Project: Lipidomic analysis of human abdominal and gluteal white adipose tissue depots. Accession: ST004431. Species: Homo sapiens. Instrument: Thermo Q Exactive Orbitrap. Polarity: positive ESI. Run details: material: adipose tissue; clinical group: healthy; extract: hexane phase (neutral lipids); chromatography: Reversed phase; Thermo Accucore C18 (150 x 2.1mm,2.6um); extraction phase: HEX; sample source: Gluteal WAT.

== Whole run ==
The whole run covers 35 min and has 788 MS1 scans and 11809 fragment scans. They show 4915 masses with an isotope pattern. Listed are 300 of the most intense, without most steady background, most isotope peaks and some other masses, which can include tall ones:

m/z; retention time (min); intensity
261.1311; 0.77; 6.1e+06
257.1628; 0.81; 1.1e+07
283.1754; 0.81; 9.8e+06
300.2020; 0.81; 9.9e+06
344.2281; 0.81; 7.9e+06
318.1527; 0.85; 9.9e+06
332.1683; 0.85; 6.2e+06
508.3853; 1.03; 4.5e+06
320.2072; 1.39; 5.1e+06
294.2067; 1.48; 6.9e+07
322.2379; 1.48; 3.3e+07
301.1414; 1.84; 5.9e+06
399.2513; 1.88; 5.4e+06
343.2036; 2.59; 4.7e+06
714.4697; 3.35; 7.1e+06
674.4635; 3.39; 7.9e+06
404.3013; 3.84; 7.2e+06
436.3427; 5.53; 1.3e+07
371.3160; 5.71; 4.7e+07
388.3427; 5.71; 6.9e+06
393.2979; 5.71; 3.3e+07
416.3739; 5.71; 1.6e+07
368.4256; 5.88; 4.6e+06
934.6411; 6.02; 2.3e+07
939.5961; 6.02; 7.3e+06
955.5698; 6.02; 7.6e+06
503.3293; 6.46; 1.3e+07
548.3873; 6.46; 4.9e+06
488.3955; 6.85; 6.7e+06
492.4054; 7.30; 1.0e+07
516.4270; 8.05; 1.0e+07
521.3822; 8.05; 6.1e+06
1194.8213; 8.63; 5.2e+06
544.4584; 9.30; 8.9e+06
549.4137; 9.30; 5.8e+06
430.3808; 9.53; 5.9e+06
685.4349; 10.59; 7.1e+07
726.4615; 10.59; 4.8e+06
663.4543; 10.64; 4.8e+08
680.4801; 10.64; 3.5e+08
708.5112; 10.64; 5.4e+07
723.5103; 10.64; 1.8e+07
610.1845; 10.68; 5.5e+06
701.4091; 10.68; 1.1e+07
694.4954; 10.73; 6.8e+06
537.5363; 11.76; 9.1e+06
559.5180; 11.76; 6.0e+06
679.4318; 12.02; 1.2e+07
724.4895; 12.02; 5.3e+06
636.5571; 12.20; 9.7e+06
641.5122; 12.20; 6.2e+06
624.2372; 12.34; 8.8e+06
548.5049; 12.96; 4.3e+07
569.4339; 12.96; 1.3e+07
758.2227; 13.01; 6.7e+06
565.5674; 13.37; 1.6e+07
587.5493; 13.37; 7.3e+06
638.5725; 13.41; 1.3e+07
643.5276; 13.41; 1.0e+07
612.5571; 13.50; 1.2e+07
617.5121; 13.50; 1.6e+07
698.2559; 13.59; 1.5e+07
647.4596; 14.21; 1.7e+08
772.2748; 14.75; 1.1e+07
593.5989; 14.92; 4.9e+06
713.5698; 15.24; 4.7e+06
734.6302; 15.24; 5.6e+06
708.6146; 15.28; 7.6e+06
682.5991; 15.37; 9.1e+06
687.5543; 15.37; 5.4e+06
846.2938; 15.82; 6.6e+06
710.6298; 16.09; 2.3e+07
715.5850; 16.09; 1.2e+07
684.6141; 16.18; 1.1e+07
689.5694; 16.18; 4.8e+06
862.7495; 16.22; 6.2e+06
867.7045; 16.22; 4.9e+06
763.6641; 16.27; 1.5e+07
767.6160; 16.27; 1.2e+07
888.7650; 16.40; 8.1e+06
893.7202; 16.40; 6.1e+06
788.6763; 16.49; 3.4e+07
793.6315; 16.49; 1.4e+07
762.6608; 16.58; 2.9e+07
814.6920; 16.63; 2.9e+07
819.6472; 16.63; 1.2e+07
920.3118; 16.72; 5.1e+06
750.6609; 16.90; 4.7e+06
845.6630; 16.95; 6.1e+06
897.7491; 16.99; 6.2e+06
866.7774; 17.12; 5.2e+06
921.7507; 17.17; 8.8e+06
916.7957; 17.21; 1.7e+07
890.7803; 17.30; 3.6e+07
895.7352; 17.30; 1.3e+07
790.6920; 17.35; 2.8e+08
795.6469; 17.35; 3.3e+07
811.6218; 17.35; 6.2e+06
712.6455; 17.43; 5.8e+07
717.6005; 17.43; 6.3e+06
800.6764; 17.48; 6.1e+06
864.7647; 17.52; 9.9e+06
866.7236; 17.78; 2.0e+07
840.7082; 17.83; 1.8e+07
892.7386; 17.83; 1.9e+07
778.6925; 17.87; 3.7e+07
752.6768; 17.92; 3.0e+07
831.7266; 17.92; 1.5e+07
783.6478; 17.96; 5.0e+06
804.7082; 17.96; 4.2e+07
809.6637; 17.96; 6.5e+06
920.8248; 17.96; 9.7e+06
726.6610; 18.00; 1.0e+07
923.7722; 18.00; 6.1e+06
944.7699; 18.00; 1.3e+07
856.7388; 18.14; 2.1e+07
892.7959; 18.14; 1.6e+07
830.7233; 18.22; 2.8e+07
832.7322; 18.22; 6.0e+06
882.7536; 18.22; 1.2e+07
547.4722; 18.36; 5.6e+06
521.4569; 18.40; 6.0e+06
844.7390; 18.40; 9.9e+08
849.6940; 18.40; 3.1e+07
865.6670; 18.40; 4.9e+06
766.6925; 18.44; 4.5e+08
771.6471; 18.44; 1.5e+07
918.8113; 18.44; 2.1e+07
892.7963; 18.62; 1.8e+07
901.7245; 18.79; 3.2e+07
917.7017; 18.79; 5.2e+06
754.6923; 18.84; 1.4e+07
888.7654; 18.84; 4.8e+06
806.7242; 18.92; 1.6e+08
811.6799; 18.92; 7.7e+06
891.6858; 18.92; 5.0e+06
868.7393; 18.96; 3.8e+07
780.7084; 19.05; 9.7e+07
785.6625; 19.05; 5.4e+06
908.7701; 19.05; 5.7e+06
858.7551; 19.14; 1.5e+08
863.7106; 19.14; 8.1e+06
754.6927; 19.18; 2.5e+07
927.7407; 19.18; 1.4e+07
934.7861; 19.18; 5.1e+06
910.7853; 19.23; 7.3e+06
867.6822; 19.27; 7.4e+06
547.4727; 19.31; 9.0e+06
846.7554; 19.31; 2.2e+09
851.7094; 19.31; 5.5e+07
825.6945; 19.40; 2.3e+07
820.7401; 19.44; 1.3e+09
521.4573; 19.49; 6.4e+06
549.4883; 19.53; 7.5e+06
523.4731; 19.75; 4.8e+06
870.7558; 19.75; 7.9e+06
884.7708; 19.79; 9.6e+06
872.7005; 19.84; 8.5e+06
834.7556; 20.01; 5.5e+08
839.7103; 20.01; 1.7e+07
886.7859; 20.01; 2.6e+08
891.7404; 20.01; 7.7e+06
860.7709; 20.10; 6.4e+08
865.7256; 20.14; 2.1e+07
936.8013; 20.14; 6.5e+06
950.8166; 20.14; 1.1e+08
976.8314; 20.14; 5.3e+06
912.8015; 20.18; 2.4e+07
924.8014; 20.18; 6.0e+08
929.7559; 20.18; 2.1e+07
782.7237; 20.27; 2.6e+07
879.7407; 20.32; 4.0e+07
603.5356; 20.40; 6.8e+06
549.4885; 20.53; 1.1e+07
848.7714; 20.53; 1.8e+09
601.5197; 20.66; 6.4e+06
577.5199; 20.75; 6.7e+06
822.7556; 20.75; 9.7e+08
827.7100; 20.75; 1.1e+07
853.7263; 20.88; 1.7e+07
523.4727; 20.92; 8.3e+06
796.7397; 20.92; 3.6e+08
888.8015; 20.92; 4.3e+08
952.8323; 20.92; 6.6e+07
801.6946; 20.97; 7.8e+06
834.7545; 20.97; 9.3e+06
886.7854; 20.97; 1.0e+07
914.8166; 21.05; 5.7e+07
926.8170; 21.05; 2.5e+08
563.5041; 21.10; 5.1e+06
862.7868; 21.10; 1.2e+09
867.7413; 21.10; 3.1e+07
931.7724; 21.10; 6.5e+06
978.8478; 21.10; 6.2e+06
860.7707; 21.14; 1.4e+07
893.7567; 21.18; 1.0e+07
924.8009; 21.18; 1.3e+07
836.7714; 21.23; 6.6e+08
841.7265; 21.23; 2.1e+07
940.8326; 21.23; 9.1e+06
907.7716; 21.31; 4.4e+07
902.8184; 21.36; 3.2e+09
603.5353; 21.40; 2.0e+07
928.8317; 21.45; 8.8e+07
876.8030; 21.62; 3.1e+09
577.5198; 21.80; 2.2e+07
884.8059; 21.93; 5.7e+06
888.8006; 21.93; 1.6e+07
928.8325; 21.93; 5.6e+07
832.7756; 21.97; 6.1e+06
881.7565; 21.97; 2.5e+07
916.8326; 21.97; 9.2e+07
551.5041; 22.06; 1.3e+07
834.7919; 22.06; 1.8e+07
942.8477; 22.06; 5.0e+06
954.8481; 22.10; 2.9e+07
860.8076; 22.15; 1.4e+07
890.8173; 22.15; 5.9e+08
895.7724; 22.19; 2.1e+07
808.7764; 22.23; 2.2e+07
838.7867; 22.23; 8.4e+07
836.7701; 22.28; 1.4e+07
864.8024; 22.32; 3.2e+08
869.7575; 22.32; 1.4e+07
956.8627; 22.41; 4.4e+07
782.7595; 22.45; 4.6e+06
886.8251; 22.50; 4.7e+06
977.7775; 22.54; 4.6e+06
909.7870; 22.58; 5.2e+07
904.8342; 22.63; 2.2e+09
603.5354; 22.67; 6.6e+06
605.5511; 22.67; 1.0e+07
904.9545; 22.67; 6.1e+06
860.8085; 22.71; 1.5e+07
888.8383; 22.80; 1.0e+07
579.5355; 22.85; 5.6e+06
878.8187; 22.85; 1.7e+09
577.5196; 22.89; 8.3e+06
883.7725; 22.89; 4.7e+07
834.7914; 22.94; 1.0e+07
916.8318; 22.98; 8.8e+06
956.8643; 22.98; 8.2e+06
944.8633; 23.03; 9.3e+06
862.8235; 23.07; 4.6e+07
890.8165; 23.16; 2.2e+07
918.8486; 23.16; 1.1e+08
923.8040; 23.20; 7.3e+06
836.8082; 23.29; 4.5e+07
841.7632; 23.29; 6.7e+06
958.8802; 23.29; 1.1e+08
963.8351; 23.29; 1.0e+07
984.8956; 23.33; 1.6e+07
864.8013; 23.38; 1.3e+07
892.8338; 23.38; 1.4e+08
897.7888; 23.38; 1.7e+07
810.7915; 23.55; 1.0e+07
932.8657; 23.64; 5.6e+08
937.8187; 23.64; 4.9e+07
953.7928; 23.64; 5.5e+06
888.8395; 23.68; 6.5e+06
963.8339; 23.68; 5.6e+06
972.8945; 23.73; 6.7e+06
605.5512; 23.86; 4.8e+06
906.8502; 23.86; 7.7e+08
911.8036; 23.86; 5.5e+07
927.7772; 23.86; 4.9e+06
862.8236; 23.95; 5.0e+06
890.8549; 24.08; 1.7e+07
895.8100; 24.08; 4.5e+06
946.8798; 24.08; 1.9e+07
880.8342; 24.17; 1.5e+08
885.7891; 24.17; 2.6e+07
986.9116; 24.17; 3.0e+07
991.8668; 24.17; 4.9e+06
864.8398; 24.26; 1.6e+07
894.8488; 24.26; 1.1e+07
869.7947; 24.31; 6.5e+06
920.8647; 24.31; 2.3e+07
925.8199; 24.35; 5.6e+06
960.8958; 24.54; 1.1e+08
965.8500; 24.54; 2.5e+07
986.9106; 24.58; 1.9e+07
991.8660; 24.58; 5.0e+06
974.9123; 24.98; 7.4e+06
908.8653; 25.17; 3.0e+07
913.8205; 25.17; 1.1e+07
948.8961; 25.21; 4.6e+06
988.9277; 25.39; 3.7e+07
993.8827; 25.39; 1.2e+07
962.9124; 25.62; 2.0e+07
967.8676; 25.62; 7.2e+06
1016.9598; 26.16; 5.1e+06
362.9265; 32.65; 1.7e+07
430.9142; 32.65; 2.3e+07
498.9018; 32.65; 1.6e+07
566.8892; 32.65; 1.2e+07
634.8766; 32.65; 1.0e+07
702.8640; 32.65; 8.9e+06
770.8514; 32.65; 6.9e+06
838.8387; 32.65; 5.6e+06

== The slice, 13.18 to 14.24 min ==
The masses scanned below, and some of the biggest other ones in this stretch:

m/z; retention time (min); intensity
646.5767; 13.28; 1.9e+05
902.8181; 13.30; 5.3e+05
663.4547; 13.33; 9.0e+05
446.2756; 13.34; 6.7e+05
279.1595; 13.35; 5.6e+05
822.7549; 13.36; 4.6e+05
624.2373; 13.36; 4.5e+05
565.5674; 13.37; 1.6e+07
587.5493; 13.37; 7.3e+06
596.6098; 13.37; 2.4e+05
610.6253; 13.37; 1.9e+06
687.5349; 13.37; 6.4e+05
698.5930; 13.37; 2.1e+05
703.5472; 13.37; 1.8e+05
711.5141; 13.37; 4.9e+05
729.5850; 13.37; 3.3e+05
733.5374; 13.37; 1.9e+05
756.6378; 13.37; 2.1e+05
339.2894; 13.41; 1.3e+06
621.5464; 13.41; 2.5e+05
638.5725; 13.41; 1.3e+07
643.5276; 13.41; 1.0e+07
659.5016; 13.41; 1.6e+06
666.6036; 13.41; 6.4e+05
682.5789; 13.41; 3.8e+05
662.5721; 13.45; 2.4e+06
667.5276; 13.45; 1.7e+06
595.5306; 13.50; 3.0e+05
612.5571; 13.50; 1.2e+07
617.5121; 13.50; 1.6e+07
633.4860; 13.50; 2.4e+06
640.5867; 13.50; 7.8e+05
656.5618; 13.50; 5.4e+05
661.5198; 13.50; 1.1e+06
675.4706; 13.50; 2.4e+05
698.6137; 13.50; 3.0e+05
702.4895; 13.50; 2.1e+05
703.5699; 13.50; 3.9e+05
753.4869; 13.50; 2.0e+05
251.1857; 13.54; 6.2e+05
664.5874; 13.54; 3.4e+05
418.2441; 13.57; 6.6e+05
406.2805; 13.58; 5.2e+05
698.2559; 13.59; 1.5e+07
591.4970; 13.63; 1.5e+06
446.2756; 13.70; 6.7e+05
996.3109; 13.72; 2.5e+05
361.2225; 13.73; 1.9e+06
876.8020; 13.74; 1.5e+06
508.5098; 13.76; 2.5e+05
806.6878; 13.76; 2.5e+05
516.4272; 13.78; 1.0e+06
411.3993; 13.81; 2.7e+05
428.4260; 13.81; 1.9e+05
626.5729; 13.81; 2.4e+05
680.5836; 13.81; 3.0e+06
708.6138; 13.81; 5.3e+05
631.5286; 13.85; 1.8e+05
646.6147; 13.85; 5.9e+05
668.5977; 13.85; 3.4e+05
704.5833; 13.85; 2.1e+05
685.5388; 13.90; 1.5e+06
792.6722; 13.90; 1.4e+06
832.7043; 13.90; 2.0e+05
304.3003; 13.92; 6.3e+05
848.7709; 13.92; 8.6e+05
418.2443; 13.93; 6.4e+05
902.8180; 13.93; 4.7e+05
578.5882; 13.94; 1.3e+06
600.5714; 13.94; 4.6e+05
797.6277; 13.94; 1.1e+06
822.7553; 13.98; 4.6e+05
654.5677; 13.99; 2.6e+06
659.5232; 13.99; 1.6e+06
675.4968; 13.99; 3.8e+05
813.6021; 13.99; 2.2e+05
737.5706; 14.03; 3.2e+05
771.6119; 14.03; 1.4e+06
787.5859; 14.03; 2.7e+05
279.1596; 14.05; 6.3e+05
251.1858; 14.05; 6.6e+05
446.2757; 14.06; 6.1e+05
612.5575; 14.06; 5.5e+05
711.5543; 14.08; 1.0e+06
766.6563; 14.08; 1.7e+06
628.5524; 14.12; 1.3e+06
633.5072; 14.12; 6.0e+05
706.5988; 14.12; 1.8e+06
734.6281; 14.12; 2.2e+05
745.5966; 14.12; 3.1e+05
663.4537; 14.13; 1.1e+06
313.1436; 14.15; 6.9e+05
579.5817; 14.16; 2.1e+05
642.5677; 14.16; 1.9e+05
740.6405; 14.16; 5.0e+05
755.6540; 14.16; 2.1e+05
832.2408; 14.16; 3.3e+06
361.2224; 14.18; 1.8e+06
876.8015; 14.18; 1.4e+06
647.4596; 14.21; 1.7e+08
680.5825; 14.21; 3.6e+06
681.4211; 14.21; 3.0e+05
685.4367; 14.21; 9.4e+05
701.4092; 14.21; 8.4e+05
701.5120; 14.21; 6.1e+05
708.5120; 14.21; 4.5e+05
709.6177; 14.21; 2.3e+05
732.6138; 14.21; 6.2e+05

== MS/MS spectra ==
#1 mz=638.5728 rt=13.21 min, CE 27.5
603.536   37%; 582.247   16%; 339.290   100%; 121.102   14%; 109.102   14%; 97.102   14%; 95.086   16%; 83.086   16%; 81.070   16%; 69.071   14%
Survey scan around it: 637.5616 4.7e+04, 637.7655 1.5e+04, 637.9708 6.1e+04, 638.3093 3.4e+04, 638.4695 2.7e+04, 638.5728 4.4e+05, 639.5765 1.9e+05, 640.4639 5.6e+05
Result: Level 3: DG 18:1_18:1 | C39H72O5 | [M+NH4]+.
Peaks:
  603.536 C39H71O4+ loss of H2O + NH3
  339.290 C21H39O3+
  109.102 C8H13+
  97.102 C7H13+
  95.086 C7H11+
  83.086 C6H11+
  81.070 C6H9+
  69.071 C5H9+

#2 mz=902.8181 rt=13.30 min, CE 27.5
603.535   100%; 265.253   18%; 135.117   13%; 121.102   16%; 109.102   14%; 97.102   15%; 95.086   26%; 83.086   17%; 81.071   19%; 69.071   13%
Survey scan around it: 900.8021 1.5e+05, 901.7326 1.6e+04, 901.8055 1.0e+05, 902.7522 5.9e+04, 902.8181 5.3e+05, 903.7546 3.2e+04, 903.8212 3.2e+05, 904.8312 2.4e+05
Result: Level 3: TG 54:3 | C57H104O6 | [M+NH4]+. Sum composition; the individual chains are not resolved.
Peaks:
  603.535 C39H71O4+
  265.253 C18H33O+
  109.102 C8H13+
  97.102 C7H13+
  95.086 C7H11+
  83.086 C6H11+
  81.071 C6H9+
  69.071 C5H9+

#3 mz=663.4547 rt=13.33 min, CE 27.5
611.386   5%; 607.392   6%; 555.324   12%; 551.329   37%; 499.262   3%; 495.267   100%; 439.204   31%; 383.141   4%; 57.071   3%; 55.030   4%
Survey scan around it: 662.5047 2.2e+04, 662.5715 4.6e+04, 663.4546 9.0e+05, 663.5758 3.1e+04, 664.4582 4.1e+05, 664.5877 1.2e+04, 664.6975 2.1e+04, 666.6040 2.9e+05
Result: Putatively Tris(2,4-di-tert-butylphenyl)phosphate (C42H63O4P, [M+H]+): c1c(C(C)(C)C)ccc(OP(=O)(Oc2ccc(C(C)(C)C)cc2C(C)(C)C)Oc2ccc(C(C)(C)C)cc2C(C)(C)C)c1C(C)(C)C.
Peaks:
  607.392 C38H56O4P+ loss of C4H8
  551.329 C34H48O4P+
  495.267 C30H40O4P+
  439.204 C26H32O4P+

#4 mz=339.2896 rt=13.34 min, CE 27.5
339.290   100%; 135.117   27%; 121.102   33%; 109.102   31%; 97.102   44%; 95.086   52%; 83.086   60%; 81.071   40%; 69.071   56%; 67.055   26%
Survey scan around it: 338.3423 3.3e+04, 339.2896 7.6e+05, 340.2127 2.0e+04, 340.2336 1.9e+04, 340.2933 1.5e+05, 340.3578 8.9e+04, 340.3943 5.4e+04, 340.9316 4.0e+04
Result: Comes out with scan 1, whose fragments include this mass, so it may be a piece formed before the scan. Going by this scan only: Ion formula C21H39O3+; adduct and structure open. Possibly formed in the source. (p = 1.00).
Peaks:
  339.290 C21H39O3+ precursor
  109.102 C8H13+
  97.102 C7H13+
  95.086 C7H11+
  83.086 C6H11+
  81.071 C6H9+
  69.071 C5H9+
  67.055 C5H7+

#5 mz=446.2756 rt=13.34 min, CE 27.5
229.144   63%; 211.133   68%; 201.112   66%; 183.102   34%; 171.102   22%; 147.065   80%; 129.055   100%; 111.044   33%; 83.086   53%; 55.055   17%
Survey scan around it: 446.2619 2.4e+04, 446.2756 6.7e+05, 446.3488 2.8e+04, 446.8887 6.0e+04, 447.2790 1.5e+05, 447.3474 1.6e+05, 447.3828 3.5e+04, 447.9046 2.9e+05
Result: Likely formula C22H36O8 ([M+NH4]+, ion C22H40NO8+). (p = 0.92).
Peaks:
  229.144 C12H21O4+
  211.133 C12H19O3+
  201.112 C10H17O4+
  183.102 C10H15O3+
  171.102 C9H15O3+
  147.065 C6H11O4+
  129.055 C6H9O3+
  111.044 C6H7O2+
  83.086 C6H11+
  55.055 C4H7+
Candidates for C22H36O8 [M+NH4]+, with the chance of each:
  0.09 O=C1CCCCC(=O)OCCCCOC(=O)CCCCC(=O)OCCCCCCO1 (in silico)
  0.04 CC1(C)COC(=O)CCCCC(=O)OCC(C)(C)COC(=O)CCCCC(=O)OC1
  0.03 O=C1CCCCCCC(=O)OCCCCOC(=O)CCCCC(=O)OCCCCO1 (in silico)
  0.84 other

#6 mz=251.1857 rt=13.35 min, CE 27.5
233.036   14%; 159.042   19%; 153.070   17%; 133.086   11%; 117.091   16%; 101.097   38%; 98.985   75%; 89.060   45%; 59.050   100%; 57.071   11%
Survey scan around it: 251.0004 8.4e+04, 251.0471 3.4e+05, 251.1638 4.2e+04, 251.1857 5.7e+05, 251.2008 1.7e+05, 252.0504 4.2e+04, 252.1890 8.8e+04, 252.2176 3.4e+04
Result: Likely formula C12H26O5 ([M+H]+, ion C12H27O5+). (p = 0.96).
Peaks:
  133.086 C6H13O3+
  117.091 C6H13O2+
  101.097 C6H13O+
  89.060 C4H9O2+
  59.050 C3H7O+
  57.071 C4H9+

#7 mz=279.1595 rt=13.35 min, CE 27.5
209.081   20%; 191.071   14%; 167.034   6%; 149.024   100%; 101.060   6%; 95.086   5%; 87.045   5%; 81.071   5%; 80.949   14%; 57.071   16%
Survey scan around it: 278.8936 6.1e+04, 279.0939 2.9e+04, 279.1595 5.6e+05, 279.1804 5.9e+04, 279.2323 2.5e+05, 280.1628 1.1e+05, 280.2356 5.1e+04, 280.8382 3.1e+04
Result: Likely formula C16H22O4 ([M+H]+, ion C16H23O4+). (p = 0.97).
Peaks:
  209.081 C11H13O4+ loss of C5H10
  191.071 C11H11O3+ loss of C5H12O
  167.034 C8H7O4+
  149.024 C8H5O3+
  101.060 C5H9O2+
  95.086 C7H11+
  87.045 C4H7O2+
  81.071 C6H9+
  57.071 C4H9+
Candidates for C16H22O4 [M+H]+, with the chance of each:
  0.06 2-O-pentan-2-yl 1-O-propyl benzene-1,2-dicarboxylate, CCCOC(=O)c1ccccc1C(=O)OC(C)CCC
  0.04 Dibutyl phthalate, CCCCOC(=O)c1ccccc1C(=O)OCCCC
  0.03 Diisobutyl phthalate, CC(C)COC(=O)c1ccccc1C(=O)OCC(C)C
  0.87 other

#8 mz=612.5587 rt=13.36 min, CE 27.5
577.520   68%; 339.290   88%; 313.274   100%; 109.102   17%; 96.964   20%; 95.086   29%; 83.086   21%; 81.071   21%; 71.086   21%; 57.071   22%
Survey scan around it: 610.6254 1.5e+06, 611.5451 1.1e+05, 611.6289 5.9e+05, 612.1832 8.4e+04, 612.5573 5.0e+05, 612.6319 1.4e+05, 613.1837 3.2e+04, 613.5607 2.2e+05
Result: DG 16:0_18:1, C37H70O5, [M+NH4]+; diacylglycerol by its class-specific fragments.
Peaks:
  577.520 C37H69O4+ loss of H2O + NH3
  339.290 C21H39O3+
  109.102 C8H13+
  95.086 C7H11+
  83.086 C6H11+
  81.071 C6H9+
  71.086 C5H11+
  57.071 C4H9+

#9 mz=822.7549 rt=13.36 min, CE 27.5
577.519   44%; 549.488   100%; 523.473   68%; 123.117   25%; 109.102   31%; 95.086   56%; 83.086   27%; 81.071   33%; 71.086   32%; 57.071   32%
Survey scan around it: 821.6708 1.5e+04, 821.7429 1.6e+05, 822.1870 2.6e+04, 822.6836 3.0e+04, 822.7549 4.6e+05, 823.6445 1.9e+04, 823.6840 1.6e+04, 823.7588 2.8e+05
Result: triacylglycerol; TG 48:1; C51H96O6; [M+NH4]+.
Peaks:
  549.488 C35H65O4+
  523.473 C33H63O4+
  109.102 C8H13+
  95.086 C7H11+
  83.086 C6H11+
  81.071 C6H9+
  71.086 C5H11+
  57.071 C4H9+

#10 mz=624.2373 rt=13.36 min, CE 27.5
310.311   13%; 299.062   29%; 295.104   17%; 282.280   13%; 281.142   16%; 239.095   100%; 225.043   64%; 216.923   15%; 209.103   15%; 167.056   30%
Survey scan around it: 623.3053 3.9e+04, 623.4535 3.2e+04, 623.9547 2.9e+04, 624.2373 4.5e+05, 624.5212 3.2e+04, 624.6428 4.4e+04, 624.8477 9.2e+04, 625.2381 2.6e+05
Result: Likely siloxane background ion. (p = 0.95)

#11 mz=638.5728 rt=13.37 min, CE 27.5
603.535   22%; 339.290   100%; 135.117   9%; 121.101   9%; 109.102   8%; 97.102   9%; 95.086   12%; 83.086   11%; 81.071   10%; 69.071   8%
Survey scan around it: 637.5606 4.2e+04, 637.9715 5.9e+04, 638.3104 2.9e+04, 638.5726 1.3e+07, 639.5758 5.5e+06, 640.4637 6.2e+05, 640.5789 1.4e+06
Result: The fragments point to diacylglycerol: DG 18:1_18:1, C39H72O5, [M+NH4]+. Double-bond positions are not determined.
Peaks:
  603.535 C39H71O4+ loss of H2O + NH3
  339.290 C21H39O3+
  109.102 C8H13+
  97.102 C7H13+
  95.086 C7H11+
  83.086 C6H11+
  81.071 C6H9+
  69.071 C5H9+

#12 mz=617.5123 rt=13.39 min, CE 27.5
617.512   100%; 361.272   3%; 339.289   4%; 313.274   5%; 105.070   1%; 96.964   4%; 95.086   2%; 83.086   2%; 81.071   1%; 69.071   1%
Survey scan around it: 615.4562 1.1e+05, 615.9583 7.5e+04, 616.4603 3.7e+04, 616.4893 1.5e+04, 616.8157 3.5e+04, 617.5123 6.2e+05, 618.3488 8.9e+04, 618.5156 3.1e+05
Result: Appears at about the same time as scan 8, and together they fit one molecule, C37H70O5, as [M+NH4]+ there and [M+Na]+ here. That would make the ion C37H70NaO5+.
Peaks:
  617.512 C37H70NaO5+ precursor
  361.272 C21H38NaO3+
  339.289 C19H40NaO3+
  313.274 C19H37O3+
  105.070 C8H9+
  95.086 C7H11+
  83.086 C6H11+
  81.071 C6H9+
  69.071 C5H9+

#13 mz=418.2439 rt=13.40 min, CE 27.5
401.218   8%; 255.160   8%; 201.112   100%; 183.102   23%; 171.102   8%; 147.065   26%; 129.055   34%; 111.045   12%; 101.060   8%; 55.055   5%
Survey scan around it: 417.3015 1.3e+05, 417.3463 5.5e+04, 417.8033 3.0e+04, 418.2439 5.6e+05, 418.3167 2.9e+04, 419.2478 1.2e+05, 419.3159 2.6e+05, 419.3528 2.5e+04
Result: Ion formula C20H36NO8+; adduct and structure open. (p = 1.00).
Peaks:
  401.218 C20H33O8+ loss of NH3
  255.160 C14H23O4+
  201.112 C10H17O4+
  183.102 C10H15O3+
  171.102 C9H15O3+
  147.065 C6H11O4+
  129.055 C6H9O3+
  111.045 C6H7O2+
  101.060 C5H9O2+
  55.055 C4H7+

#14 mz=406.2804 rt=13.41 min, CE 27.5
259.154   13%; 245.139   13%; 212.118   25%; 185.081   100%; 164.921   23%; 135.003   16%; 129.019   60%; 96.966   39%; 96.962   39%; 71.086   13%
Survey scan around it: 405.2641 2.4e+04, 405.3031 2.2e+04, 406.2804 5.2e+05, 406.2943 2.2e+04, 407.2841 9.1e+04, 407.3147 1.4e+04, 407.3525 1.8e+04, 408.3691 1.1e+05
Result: Likely formula C20H36O7 ([M+NH4]+, ion C20H40NO7+). (p = 0.91).
Peaks:
  259.154 C13H23O5+
  245.139 C12H21O5+
  185.081 C9H13O4+
  129.019 C5H5O4+
  71.086 C5H11+
Candidates for C20H36O7 [M+NH4]+, with the chance of each:
  0.20 CCCCCCOC(=O)C(O)(CC(=O)OCCCC)CC(=O)OCCCC
  0.12 CCCCCCOC(=O)CC(O)(CC(=O)OCCCC)C(=O)OCCCC (in silico)
  0.68 other

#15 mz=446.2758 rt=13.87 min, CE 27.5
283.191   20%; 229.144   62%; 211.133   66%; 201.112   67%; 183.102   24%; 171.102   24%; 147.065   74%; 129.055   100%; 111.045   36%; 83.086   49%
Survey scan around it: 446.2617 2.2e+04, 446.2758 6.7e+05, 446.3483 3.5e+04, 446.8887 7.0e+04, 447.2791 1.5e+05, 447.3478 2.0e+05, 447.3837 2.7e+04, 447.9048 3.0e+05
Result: Likely formula C22H36O8 ([M+NH4]+, ion C22H40NO8+). (p = 0.92).
Peaks:
  229.144 C12H21O4+
  211.133 C12H19O3+
  201.112 C10H17O4+
  183.102 C10H15O3+
  171.102 C9H15O3+
  147.065 C6H11O4+
  129.055 C6H9O3+
  111.045 C6H7O2+
  83.086 C6H11+
Candidates for C22H36O8 [M+NH4]+, with the chance of each:
  0.09 O=C1CCCCC(=O)OCCCCOC(=O)CCCCC(=O)OCCCCCCO1 (in silico)
  0.04 CC1(C)COC(=O)CCCCC(=O)OCC(C)(C)COC(=O)CCCCC(=O)OC1
  0.03 O=C1CCCCCCC(=O)OCCCCOC(=O)CCCCC(=O)OCCCCO1 (in silico)
  0.84 other

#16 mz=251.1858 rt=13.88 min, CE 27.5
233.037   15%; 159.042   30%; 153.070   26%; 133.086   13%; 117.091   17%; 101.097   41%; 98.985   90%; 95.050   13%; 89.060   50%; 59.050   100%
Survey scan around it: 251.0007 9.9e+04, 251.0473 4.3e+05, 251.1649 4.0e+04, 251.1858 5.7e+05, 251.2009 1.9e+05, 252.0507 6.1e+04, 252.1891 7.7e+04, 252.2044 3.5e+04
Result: Likely formula C12H26O5 ([M+H]+, ion C12H27O5+). (p = 0.96).
Peaks:
  133.086 C6H13O3+
  117.091 C6H13O2+
  101.097 C6H13O+
  95.050 C6H7O+
  89.060 C4H9O2+
  59.050 C3H7O+

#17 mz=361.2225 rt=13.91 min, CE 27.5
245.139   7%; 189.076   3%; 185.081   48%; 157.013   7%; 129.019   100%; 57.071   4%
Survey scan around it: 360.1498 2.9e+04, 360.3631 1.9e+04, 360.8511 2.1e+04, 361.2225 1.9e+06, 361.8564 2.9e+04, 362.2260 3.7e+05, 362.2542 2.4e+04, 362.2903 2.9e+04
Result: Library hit: Tributyl citrate; C18H32O7; [M+H]+; CCCCOC(=O)CC(O)(CC(=O)OCCCC)C(=O)OCCCC.
Peaks:
  185.081 C9H13O4+
  157.013 C6H5O5+
  129.019 C5H5O4+
  57.071 C4H9+

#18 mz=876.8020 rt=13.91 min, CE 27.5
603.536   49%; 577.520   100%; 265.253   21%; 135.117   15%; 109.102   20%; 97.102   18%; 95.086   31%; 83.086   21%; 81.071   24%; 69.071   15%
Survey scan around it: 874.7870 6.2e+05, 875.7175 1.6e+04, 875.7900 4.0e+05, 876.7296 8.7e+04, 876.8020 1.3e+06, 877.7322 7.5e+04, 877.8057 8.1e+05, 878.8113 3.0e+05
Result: [M+NH4]+ of TG 52:2, C55H102O6 (rule-based lipid annotation).
Peaks:
  603.536 C39H71O4+
  577.520 C37H69O4+
  265.253 C18H33O+
  109.102 C8H13+
  97.102 C7H13+
  95.086 C7H11+
  83.086 C6H11+
  81.071 C6H9+
  69.071 C5H9+

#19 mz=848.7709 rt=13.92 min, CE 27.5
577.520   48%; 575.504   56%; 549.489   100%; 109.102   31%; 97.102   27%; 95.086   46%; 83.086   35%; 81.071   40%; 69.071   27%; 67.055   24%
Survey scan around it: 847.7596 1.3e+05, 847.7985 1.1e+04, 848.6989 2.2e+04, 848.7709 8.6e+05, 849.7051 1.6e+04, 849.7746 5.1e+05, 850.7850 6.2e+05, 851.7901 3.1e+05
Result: triacylglycerol; TG 50:2; C53H98O6; [M+NH4]+.
Peaks:
  577.520 C37H69O4+
  575.504 C37H67O4+
  549.489 C35H65O4+
  109.102 C8H13+
  97.102 C7H13+
  95.086 C7H11+
  83.086 C6H11+
  81.071 C6H9+
  69.071 C5H9+
  67.055 C5H7+

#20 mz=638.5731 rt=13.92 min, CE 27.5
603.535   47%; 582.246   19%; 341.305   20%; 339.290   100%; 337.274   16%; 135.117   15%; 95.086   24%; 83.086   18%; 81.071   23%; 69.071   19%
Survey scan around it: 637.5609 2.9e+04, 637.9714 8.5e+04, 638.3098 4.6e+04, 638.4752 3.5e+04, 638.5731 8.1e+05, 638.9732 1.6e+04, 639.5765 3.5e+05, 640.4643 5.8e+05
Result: DG 18:1_18:1, C39H72O5, [M+NH4]+; diacylglycerol by its class-specific fragments.
Peaks:
  603.535 C39H71O4+ loss of H2O + NH3
  339.290 C21H39O3+
  337.274 C21H37O3+
  95.086 C7H11+
  83.086 C6H11+
  81.071 C6H9+
  69.071 C5H9+

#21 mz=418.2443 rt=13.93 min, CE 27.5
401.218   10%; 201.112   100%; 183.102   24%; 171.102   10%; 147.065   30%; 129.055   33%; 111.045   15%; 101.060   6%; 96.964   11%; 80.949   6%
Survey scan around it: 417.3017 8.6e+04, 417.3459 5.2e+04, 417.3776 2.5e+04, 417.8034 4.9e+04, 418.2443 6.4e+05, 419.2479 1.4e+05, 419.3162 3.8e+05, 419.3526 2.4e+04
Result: Ion formula C20H36NO8+; adduct and structure open. (p = 1.00).
Peaks:
  401.218 C20H33O8+ loss of NH3
  201.112 C10H17O4+
  183.102 C10H15O3+
  171.102 C9H15O3+
  147.065 C6H11O4+
  129.055 C6H9O3+
  111.045 C6H7O2+
  101.060 C5H9O2+

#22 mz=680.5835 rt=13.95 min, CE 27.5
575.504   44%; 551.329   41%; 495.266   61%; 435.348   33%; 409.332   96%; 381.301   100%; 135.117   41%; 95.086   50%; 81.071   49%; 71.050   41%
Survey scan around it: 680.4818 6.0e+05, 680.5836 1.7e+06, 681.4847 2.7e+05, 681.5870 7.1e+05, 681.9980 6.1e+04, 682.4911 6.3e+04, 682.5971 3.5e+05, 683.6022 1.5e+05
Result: triacylglycerol; TG 38:2; C41H74O6; [M+NH4]+.
Peaks:
  575.504 C37H67O4+
  435.348 C27H47O4+
  409.332 C25H45O4+
  381.301 C23H41O4+
  95.086 C7H11+
  81.071 C6H9+
  71.050 C4H7O+

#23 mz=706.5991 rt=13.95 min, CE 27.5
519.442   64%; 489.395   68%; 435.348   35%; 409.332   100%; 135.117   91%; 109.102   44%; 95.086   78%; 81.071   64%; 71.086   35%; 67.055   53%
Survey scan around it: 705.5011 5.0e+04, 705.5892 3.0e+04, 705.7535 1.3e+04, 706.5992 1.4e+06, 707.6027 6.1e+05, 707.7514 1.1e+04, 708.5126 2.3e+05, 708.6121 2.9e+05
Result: triacylglycerol; TG 40:3; C43H76O6; [M+NH4]+.
Peaks:
  519.442 C33H59O4+
  489.395 C31H53O4+
  435.348 C27H47O4+
  409.332 C25H45O4+
  109.102 C8H13+
  95.086 C7H11+
  81.071 C6H9+
  71.086 C5H11+
  67.055 C5H7+

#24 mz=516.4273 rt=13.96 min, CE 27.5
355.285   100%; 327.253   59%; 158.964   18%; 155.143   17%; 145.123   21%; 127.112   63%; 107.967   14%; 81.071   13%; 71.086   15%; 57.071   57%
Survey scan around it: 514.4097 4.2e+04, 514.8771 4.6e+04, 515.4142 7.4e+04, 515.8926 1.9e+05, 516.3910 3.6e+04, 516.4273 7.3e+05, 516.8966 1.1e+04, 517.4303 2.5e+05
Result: Likely formula C29H54O6 ([M+NH4]+, ion C29H58NO6+). (p = 0.98).
Peaks:
  355.285 C21H39O4+
  327.253 C19H35O4+
  155.143 C10H19O+
  145.123 C8H17O2+
  127.112 C8H15O+
  81.071 C6H9+
  71.086 C5H11+
  57.071 C4H9+

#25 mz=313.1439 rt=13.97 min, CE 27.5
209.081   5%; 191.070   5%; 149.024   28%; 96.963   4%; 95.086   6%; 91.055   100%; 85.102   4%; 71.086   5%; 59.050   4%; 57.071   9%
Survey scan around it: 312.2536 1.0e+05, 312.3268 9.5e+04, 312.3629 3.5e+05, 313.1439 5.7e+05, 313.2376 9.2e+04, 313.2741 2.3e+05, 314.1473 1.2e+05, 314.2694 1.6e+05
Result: [M+H]+ of C19H20O4: Benzyl butyl phthalate, CCCCOC(=O)c1ccccc1C(=O)OCc1ccccc1, or an isomer much like it. (p = 0.91).
Peaks:
  209.081 C11H13O4+
  191.070 C11H11O3+
  149.024 C8H5O3+
  95.086 C7H11+
  91.055 C7H7+
  71.086 C5H11+
  57.071 C4H9+

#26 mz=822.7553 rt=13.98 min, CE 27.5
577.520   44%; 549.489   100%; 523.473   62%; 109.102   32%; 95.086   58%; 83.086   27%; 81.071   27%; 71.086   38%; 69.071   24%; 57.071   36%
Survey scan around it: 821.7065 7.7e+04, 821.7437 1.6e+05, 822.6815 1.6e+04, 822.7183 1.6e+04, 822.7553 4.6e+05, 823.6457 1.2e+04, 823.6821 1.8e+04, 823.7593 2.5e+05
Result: [M+NH4]+ of TG 48:1, C51H96O6 (rule-based lipid annotation).
Peaks:
  577.520 C37H69O4+
  549.489 C35H65O4+
  523.473 C33H63O4+
  109.102 C8H13+
  95.086 C7H11+
  83.086 C6H11+
  81.071 C6H9+
  71.086 C5H11+
  69.071 C5H9+
  57.071 C4H9+

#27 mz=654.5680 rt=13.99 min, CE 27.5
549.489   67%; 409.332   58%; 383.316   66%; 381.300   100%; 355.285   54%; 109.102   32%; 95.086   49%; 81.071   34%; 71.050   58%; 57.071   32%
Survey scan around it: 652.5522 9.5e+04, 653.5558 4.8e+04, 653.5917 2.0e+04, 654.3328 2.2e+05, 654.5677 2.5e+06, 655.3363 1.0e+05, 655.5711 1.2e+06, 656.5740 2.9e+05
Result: [M+NH4]+ of TG 36:1, C39H72O6 (rule-based lipid annotation). Sum composition; the individual chains are not resolved.
Peaks:
  549.489 C35H65O4+
  409.332 C25H45O4+
  381.300 C23H41O4+
  355.285 C21H39O4+
  109.102 C8H13+
  95.086 C7H11+
  81.071 C6H9+
  71.050 C4H7O+
  57.071 C4H9+

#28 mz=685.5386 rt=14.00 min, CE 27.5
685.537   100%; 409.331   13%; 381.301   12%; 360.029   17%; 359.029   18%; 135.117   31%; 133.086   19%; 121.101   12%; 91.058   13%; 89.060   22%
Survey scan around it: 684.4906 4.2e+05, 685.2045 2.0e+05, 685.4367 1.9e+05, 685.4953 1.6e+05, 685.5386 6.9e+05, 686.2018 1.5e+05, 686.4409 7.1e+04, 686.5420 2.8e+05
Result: Comes out with scan 22, and the two masses fit one molecule, C41H74O6, as [M+NH4]+ there and [M+Na]+ here. The ion is then C41H74NaO6+.
Peaks:
  685.537 C41H74NaO6+ precursor
  409.331 C23H46NaO4+
  381.301 C23H41O4+

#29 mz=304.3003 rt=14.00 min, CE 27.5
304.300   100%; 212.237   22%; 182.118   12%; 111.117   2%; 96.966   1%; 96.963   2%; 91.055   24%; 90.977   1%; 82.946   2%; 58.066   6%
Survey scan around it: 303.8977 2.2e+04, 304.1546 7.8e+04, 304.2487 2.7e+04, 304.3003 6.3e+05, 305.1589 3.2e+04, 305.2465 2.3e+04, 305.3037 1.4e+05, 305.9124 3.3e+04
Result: [M]+ of C21H38N: Benzododecinium, CCCCCCCCCCCC[N+](C)(C)Cc1ccccc1, or an isomer much like it. (p = 0.99). Likely class: Benzene and substituted derivatives.
Peaks:
  304.300 C21H38N+ precursor
  212.237 C14H30N+ loss of C7H8
  111.117 C8H15+
  91.055 C7H7+
  58.066 C3H8N+

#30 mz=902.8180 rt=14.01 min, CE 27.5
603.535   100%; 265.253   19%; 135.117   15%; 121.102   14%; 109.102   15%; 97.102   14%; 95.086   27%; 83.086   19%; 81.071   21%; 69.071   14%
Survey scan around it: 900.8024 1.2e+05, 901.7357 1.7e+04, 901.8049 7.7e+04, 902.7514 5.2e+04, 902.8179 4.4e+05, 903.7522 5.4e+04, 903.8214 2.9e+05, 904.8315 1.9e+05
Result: Level 3: TG 54:3 | C57H104O6 | [M+NH4]+.
Peaks:
  603.535 C39H71O4+
  265.253 C18H33O+
  109.102 C8H13+
  97.102 C7H13+
  95.086 C7H11+
  83.086 C6H11+
  81.071 C6H9+
  69.071 C5H9+

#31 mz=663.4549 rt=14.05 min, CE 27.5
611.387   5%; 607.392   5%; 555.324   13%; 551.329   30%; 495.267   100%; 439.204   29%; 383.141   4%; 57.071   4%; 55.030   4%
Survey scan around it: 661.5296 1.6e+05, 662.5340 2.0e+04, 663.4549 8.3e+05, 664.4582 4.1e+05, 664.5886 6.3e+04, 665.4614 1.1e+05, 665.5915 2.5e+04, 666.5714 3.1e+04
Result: Tris(2,4-di-tert-butylphenyl)phosphate, C42H63O4P, [M+H]+, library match (level 2). SMILES CC(C)(C)c1ccc(OP(=O)(Oc2ccc(C(C)(C)C)cc2C(C)(C)C)Oc2ccc(C(C)(C)C)cc2C(C)(C)C)c(C(C)(C)C)c1.
Peaks:
  607.392 C38H56O4P+ loss of C4H8
  551.329 C34H48O4P+
  495.267 C30H40O4P+
  439.204 C26H32O4P+
  383.141 C22H24O4P+

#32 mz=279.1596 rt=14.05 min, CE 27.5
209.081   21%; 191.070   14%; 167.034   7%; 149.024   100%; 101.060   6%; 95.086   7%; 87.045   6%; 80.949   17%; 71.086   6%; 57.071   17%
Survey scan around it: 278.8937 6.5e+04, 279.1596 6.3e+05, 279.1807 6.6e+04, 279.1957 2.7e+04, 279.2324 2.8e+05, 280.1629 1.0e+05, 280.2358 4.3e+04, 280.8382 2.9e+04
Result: Likely formula C16H22O4 ([M+H]+, ion C16H23O4+). (p = 0.96).
Peaks:
  209.081 C11H13O4+ loss of C5H10
  191.070 C11H11O3+ loss of C5H12O
  167.034 C8H7O4+
  149.024 C8H5O3+
  101.060 C5H9O2+
  95.086 C7H11+
  87.045 C4H7O2+
  71.086 C5H11+
  57.071 C4H9+
Candidates for C16H22O4 [M+H]+, with the chance of each:
  0.06 2-O-pentan-2-yl 1-O-propyl benzene-1,2-dicarboxylate, CCCOC(=O)c1ccccc1C(=O)OC(C)CCC
  0.04 Dibutyl phthalate, CCCCOC(=O)c1ccccc1C(=O)OCCCC
  0.03 Diisobutyl phthalate, CC(C)COC(=O)c1ccccc1C(=O)OCC(C)C
  0.87 other

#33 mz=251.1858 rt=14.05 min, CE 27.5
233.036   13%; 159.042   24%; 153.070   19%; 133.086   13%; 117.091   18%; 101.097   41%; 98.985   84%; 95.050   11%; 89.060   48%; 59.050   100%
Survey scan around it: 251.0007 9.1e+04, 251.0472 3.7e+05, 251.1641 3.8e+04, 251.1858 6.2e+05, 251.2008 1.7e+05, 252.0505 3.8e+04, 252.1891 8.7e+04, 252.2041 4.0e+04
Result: Likely formula C12H26O5 ([M+H]+, ion C12H27O5+). (p = 0.96).
Peaks:
  133.086 C6H13O3+
  117.091 C6H13O2+
  101.097 C6H13O+
  95.050 C6H7O+
  89.060 C4H9O2+
  59.050 C3H7O+

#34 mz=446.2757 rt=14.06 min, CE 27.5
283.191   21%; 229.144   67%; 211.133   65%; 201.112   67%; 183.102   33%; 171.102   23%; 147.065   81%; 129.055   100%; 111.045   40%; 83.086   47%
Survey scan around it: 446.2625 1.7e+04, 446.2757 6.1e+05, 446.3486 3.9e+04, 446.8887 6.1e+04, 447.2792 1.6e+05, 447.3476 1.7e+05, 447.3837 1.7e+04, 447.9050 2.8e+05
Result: Likely formula C22H36O8 ([M+NH4]+, ion C22H40NO8+). (p = 0.92).
Peaks:
  283.191 C16H27O4+
  229.144 C12H21O4+
  211.133 C12H19O3+
  201.112 C10H17O4+
  183.102 C10H15O3+
  171.102 C9H15O3+
  147.065 C6H11O4+
  129.055 C6H9O3+
  111.045 C6H7O2+
  83.086 C6H11+
Candidates for C22H36O8 [M+NH4]+, with the chance of each:
  0.09 O=C1CCCCC(=O)OCCCCOC(=O)CCCCC(=O)OCCCCCCO1 (in silico)
  0.04 CC1(C)COC(=O)CCCCC(=O)OCC(C)(C)COC(=O)CCCCC(=O)OC1
  0.03 O=C1CCCCCCC(=O)OCCCCOC(=O)CCCCC(=O)OCCCCO1 (in silico)
  0.84 other

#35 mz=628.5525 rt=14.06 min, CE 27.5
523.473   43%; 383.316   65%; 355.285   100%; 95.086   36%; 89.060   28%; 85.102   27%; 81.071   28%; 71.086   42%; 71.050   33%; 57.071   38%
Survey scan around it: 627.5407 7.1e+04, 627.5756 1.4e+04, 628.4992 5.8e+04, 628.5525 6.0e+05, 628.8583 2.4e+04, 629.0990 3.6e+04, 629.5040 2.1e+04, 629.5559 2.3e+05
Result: Ion formula C37H74NO6+; adduct and structure open. (p = 1.00). Likely class: Glycerolipids.
Peaks:
  523.473 C33H63O4+
  383.316 C23H43O4+
  355.285 C21H39O4+
  95.086 C7H11+
  85.102 C6H13+
  81.071 C6H9+
  71.086 C5H11+
  71.050 C4H7O+
  57.071 C4H9+

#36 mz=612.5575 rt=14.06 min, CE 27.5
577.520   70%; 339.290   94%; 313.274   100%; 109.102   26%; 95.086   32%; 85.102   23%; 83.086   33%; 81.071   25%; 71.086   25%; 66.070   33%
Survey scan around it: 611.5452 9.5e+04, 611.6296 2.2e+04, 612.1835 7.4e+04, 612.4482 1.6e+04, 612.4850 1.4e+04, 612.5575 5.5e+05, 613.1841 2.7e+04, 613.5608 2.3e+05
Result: DG 16:0_18:1, C37H70O5, [M+NH4]+; diacylglycerol by its class-specific fragments.
Peaks:
  577.520 C37H69O4+ loss of H2O + NH3
  339.290 C21H39O3+
  313.274 C19H37O3+
  109.102 C8H13+
  95.086 C7H11+
  85.102 C6H13+
  83.086 C6H11+
  81.071 C6H9+
  71.086 C5H11+

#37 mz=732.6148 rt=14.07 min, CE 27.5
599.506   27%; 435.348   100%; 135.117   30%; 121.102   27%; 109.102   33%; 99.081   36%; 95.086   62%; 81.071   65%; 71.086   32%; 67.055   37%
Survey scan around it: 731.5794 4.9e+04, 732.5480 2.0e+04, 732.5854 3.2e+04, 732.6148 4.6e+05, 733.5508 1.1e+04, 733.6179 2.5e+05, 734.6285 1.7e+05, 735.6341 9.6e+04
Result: Level 3: TG 42:4 | C45H78O6 | [M+NH4]+.
Peaks:
  599.506 C39H67O4+
  435.348 C27H47O4+
  109.102 C8H13+
  99.081 C6H11O+
  95.086 C7H11+
  81.071 C6H9+
  71.086 C5H11+
  67.055 C5H7+

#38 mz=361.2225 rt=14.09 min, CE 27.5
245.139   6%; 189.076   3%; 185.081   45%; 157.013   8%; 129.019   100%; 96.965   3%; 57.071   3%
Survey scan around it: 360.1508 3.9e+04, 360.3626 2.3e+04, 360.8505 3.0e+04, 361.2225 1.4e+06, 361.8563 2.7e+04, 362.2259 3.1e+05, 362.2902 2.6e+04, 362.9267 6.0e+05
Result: Neutral formula C18H32O7 ([M+H]+); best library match Tributyl citrate, SMILES CCCCOC(=O)CC(O)(CC(=O)OCCCC)C(=O)OCCCC.
Peaks:
  185.081 C9H13O4+
  157.013 C6H5O5+
  129.019 C5H5O4+
  57.071 C4H9+

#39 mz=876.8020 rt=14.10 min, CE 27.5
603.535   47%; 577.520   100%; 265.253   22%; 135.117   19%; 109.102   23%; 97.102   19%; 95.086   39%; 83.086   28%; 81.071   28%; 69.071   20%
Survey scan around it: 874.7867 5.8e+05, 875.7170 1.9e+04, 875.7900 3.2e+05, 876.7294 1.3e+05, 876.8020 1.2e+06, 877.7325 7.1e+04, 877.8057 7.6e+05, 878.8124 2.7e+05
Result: Level 3: TG 52:2 | C55H102O6 | [M+NH4]+.
Peaks:
  603.535 C39H71O4+
  577.520 C37H69O4+
  265.253 C18H33O+
  109.102 C8H13+
  97.102 C7H13+
  95.086 C7H11+
  83.086 C6H11+
  81.071 C6H9+
  69.071 C5H9+

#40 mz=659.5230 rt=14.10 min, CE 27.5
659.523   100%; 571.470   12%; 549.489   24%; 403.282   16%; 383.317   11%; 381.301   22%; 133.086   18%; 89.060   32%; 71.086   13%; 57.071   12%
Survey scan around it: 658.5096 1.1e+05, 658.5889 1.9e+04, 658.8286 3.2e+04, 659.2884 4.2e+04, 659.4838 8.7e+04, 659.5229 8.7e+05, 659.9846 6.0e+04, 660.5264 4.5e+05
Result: Appears at about the same time as scan 27, and the two masses fit one molecule, C39H72O6, as [M+NH4]+ there and [M+Na]+ here. That would make the ion C39H72NaO6+.
Peaks:
  659.523 C39H72NaO6+ precursor
  403.282 C23H40NaO4+
  383.317 C23H43O4+
  381.301 C23H41O4+
  71.086 C5H11+
  57.071 C4H9+

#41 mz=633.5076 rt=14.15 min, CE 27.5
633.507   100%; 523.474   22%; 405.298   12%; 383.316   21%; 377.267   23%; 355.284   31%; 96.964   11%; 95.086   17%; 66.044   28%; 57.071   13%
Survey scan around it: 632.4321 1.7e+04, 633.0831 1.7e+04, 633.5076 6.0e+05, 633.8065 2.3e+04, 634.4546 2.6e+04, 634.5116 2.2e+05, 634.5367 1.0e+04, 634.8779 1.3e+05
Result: Likely formula C37H70O6 ([M+Na]+, ion C37H70NaO6+). (p = 0.96). Likely class: Glycerolipids.
Peaks:
  633.507 C37H70NaO6+ precursor
  523.474 C33H63O4+
  405.298 C23H42NaO4+
  377.267 C21H38NaO4+
  355.284 C19H40NaO4+
  95.086 C7H11+
  57.071 C4H9+

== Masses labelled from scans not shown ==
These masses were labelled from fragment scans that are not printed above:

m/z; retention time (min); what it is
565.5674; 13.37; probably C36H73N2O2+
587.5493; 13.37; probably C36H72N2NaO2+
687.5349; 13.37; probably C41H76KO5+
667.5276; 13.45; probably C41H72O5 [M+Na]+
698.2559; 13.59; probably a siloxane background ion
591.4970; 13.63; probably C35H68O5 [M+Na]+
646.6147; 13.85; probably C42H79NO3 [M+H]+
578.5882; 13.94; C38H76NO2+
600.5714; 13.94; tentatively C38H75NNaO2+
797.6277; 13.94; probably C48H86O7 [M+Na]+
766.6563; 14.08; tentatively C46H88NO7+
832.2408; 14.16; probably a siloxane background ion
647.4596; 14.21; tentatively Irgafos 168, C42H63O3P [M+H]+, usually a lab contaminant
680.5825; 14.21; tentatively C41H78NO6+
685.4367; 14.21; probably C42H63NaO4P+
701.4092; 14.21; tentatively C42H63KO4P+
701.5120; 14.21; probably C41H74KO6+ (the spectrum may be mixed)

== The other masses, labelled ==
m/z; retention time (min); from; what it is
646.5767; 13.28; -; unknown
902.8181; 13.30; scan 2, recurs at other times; TG 54:3, C57H104O6 [M+NH4]+ (perhaps background, or a peak's tail)
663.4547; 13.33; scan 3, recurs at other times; putatively Tris(2,4-di-tert-butylphenyl)phosphate, C42H63O4P [M+H]+, usually a lab contaminant (perhaps background, or a peak's tail)
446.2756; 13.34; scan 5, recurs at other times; probably C22H36O8 [M+NH4]+ (perhaps background, or a peak's tail)
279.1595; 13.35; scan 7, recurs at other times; probably C16H22O4 [M+H]+ (perhaps background, or a peak's tail)
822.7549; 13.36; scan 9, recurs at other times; TG 48:1, C51H96O6 [M+NH4]+ (perhaps background, or a peak's tail)
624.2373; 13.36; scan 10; probably a siloxane background ion
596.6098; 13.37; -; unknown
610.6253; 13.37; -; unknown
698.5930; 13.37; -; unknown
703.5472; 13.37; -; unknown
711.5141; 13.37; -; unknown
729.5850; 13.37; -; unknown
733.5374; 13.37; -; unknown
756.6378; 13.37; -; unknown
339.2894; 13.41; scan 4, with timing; C21H39O3+, probably an in-source fragment of the molecule that gives 638.5725 (DG 18:1_18:1)
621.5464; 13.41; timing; probably [M+H]+ of the molecule that gives 638.5725 (DG 18:1_18:1)
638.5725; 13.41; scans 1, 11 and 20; DG 18:1_18:1, C39H72O5 [M+NH4]+
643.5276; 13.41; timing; probably [M+Na]+ of the molecule that gives 638.5725 (DG 18:1_18:1)
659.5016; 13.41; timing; probably [M+K]+ of the molecule that gives 638.5725 (DG 18:1_18:1)
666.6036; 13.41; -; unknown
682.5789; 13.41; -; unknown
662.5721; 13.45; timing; probably [M+NH4]+ of the molecule that gives 667.5276 (C41H72O5)
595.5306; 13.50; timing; probably [M+H]+ of the molecule that gives 612.5571 (DG 16:0_18:1)
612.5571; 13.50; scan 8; DG 16:0_18:1, C37H70O5 [M+NH4]+
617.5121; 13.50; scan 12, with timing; probably [M+Na]+ of the molecule that gives 612.5571 (DG 16:0_18:1)
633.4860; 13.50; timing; probably [M+K]+ of the molecule that gives 612.5571 (DG 16:0_18:1)
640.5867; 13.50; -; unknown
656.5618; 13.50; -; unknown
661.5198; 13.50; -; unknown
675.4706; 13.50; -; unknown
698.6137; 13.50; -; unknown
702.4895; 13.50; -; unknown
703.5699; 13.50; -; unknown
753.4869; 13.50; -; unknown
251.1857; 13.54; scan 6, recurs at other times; probably C12H26O5 [M+H]+ (perhaps background, or a peak's tail)
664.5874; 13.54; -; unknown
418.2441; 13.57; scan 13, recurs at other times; C20H36NO8+ (perhaps background, or a peak's tail)
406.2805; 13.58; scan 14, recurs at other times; probably C20H36O7 [M+NH4]+ (perhaps background, or a peak's tail)
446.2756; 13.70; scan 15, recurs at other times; probably C22H36O8 [M+NH4]+ (perhaps background, or a peak's tail)
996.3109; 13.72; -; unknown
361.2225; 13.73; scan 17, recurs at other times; putatively Tributyl citrate, C18H32O7 [M+H]+, usually a lab contaminant (perhaps background, or a peak's tail)
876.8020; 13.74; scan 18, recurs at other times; TG 52:2, C55H102O6 [M+NH4]+ (perhaps background, or a peak's tail)
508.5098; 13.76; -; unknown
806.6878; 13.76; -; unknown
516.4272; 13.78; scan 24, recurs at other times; probably C29H54O6 [M+NH4]+ (perhaps background, or a peak's tail)
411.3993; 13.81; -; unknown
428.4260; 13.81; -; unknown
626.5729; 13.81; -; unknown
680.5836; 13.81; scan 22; TG 38:2, C41H74O6 [M+NH4]+
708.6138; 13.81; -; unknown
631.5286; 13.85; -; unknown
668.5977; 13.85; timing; probably [M+Na]+ of the molecule that gives 646.6147 (C42H79NO3)
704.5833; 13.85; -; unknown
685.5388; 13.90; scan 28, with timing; probably [M+Na]+ of the molecule that gives 680.5836 (TG 38:2)
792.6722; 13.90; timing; probably [M+NH4]+ of the molecule that gives 797.6277 (C48H86O7)
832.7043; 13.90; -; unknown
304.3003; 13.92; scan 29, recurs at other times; Benzododecinium or an isomer, C21H38N [M]+, usually a lab contaminant (perhaps background, or a peak's tail)
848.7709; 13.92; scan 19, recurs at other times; TG 50:2, C53H98O6 [M+NH4]+ (perhaps background, or a peak's tail)
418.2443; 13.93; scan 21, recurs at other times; C20H36NO8+ (perhaps background, or a peak's tail)
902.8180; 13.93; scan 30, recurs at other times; TG 54:3, C57H104O6 [M+NH4]+ (perhaps background, or a peak's tail)
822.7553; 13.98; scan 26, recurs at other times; TG 48:1, C51H96O6 [M+NH4]+ (perhaps background, or a peak's tail)
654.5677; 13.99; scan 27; TG 36:1, C39H72O6 [M+NH4]+
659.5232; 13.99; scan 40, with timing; probably [M+Na]+ of the molecule that gives 654.5677 (TG 36:1)
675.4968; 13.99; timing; probably [M+K]+ of the molecule that gives 654.5677 (TG 36:1)
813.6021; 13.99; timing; probably [M+K]+ of the molecule that gives 797.6277 (C48H86O7)
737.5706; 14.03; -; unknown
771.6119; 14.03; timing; probably [M+Na]+ of the molecule that gives 766.6563 (tentatively C46H84O7)
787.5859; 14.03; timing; probably [M+K]+ of the molecule that gives 766.6563 (tentatively C46H84O7)
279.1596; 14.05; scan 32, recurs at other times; probably C16H22O4 [M+H]+ (perhaps background, or a peak's tail)
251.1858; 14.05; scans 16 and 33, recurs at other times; probably C12H26O5 [M+H]+ (perhaps background, or a peak's tail)
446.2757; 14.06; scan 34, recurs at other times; probably C22H36O8 [M+NH4]+ (perhaps background, or a peak's tail)
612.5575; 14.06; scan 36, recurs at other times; DG 16:0_18:1, C37H70O5 [M+NH4]+ (perhaps background, or a peak's tail)
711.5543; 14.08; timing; probably [M+Na]+ of the molecule that gives 706.5988 (TG 40:3)
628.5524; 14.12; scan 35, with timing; probably [M+NH4]+ of the molecule that gives 633.5072 (C37H70O6)
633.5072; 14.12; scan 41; probably C37H70O6 [M+Na]+
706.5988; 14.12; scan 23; TG 40:3, C43H76O6 [M+NH4]+
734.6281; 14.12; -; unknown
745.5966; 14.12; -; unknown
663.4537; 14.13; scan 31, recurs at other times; putatively Tris(2,4-di-tert-butylphenyl)phosphate, C42H63O4P [M+H]+, usually a lab contaminant (perhaps background, or a peak's tail)
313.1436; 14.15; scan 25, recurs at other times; Benzyl butyl phthalate or an isomer, C19H20O4 [M+H]+, usually a lab contaminant (perhaps background, or a peak's tail)
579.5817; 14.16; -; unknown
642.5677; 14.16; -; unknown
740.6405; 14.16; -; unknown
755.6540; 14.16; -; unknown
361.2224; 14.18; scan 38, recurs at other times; putatively Tributyl citrate, C18H32O7 [M+H]+, usually a lab contaminant (perhaps background, or a peak's tail)
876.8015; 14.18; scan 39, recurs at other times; TG 52:2, C55H102O6 [M+NH4]+ (perhaps background, or a peak's tail)
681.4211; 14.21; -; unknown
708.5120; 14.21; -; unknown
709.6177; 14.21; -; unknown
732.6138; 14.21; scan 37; TG 42:4, C45H78O6 [M+NH4]+

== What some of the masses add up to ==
- At 13.41 min, 5 masses probably come from one molecule, DG 18:1_18:1 (C39H72O5): 638.5725 [M+NH4]+, 621.5464 [M+H]+, 643.5276 [M+Na]+, 659.5016 [M+K]+ and 339.2894 fragment.
- At 13.45 min, 2 masses probably come from one molecule, C41H72O5: 667.5276 [M+Na]+ and 662.5721 [M+NH4]+.
- At 13.50 min, 4 masses probably come from one molecule, DG 16:0_18:1 (C37H70O5): 612.5571 [M+NH4]+, 595.5306 [M+H]+, 617.5121 [M+Na]+ and 633.4860 [M+K]+.
- At 13.81 min, 2 masses probably come from one molecule, TG 38:2 (C41H74O6): 680.5836 [M+NH4]+ and 685.5388 [M+Na]+.
- At 13.85 min, 2 masses probably come from one molecule, C42H79NO3: 646.6147 [M+H]+ and 668.5977 [M+Na]+.
- At 13.94 min, 3 masses probably come from one molecule, C48H86O7: 797.6277 [M+Na]+, 792.6722 [M+NH4]+ and 813.6021 [M+K]+.
- At 13.99 min, 3 masses probably come from one molecule, TG 36:1 (C39H72O6): 654.5677 [M+NH4]+, 659.5232 [M+Na]+ and 675.4968 [M+K]+.
- At 14.08 min, 3 masses probably come from one molecule, C46H84O7: 766.6563 [M+NH4]+, 771.6119 [M+Na]+ and 787.5859 [M+K]+.
- At 14.12 min, 2 masses probably come from one molecule, TG 40:3 (C43H76O6): 706.5988 [M+NH4]+ and 711.5543 [M+Na]+.
- At 14.12 min, 2 masses probably come from one molecule, C37H70O6: 633.5072 [M+Na]+ and 628.5524 [M+NH4]+.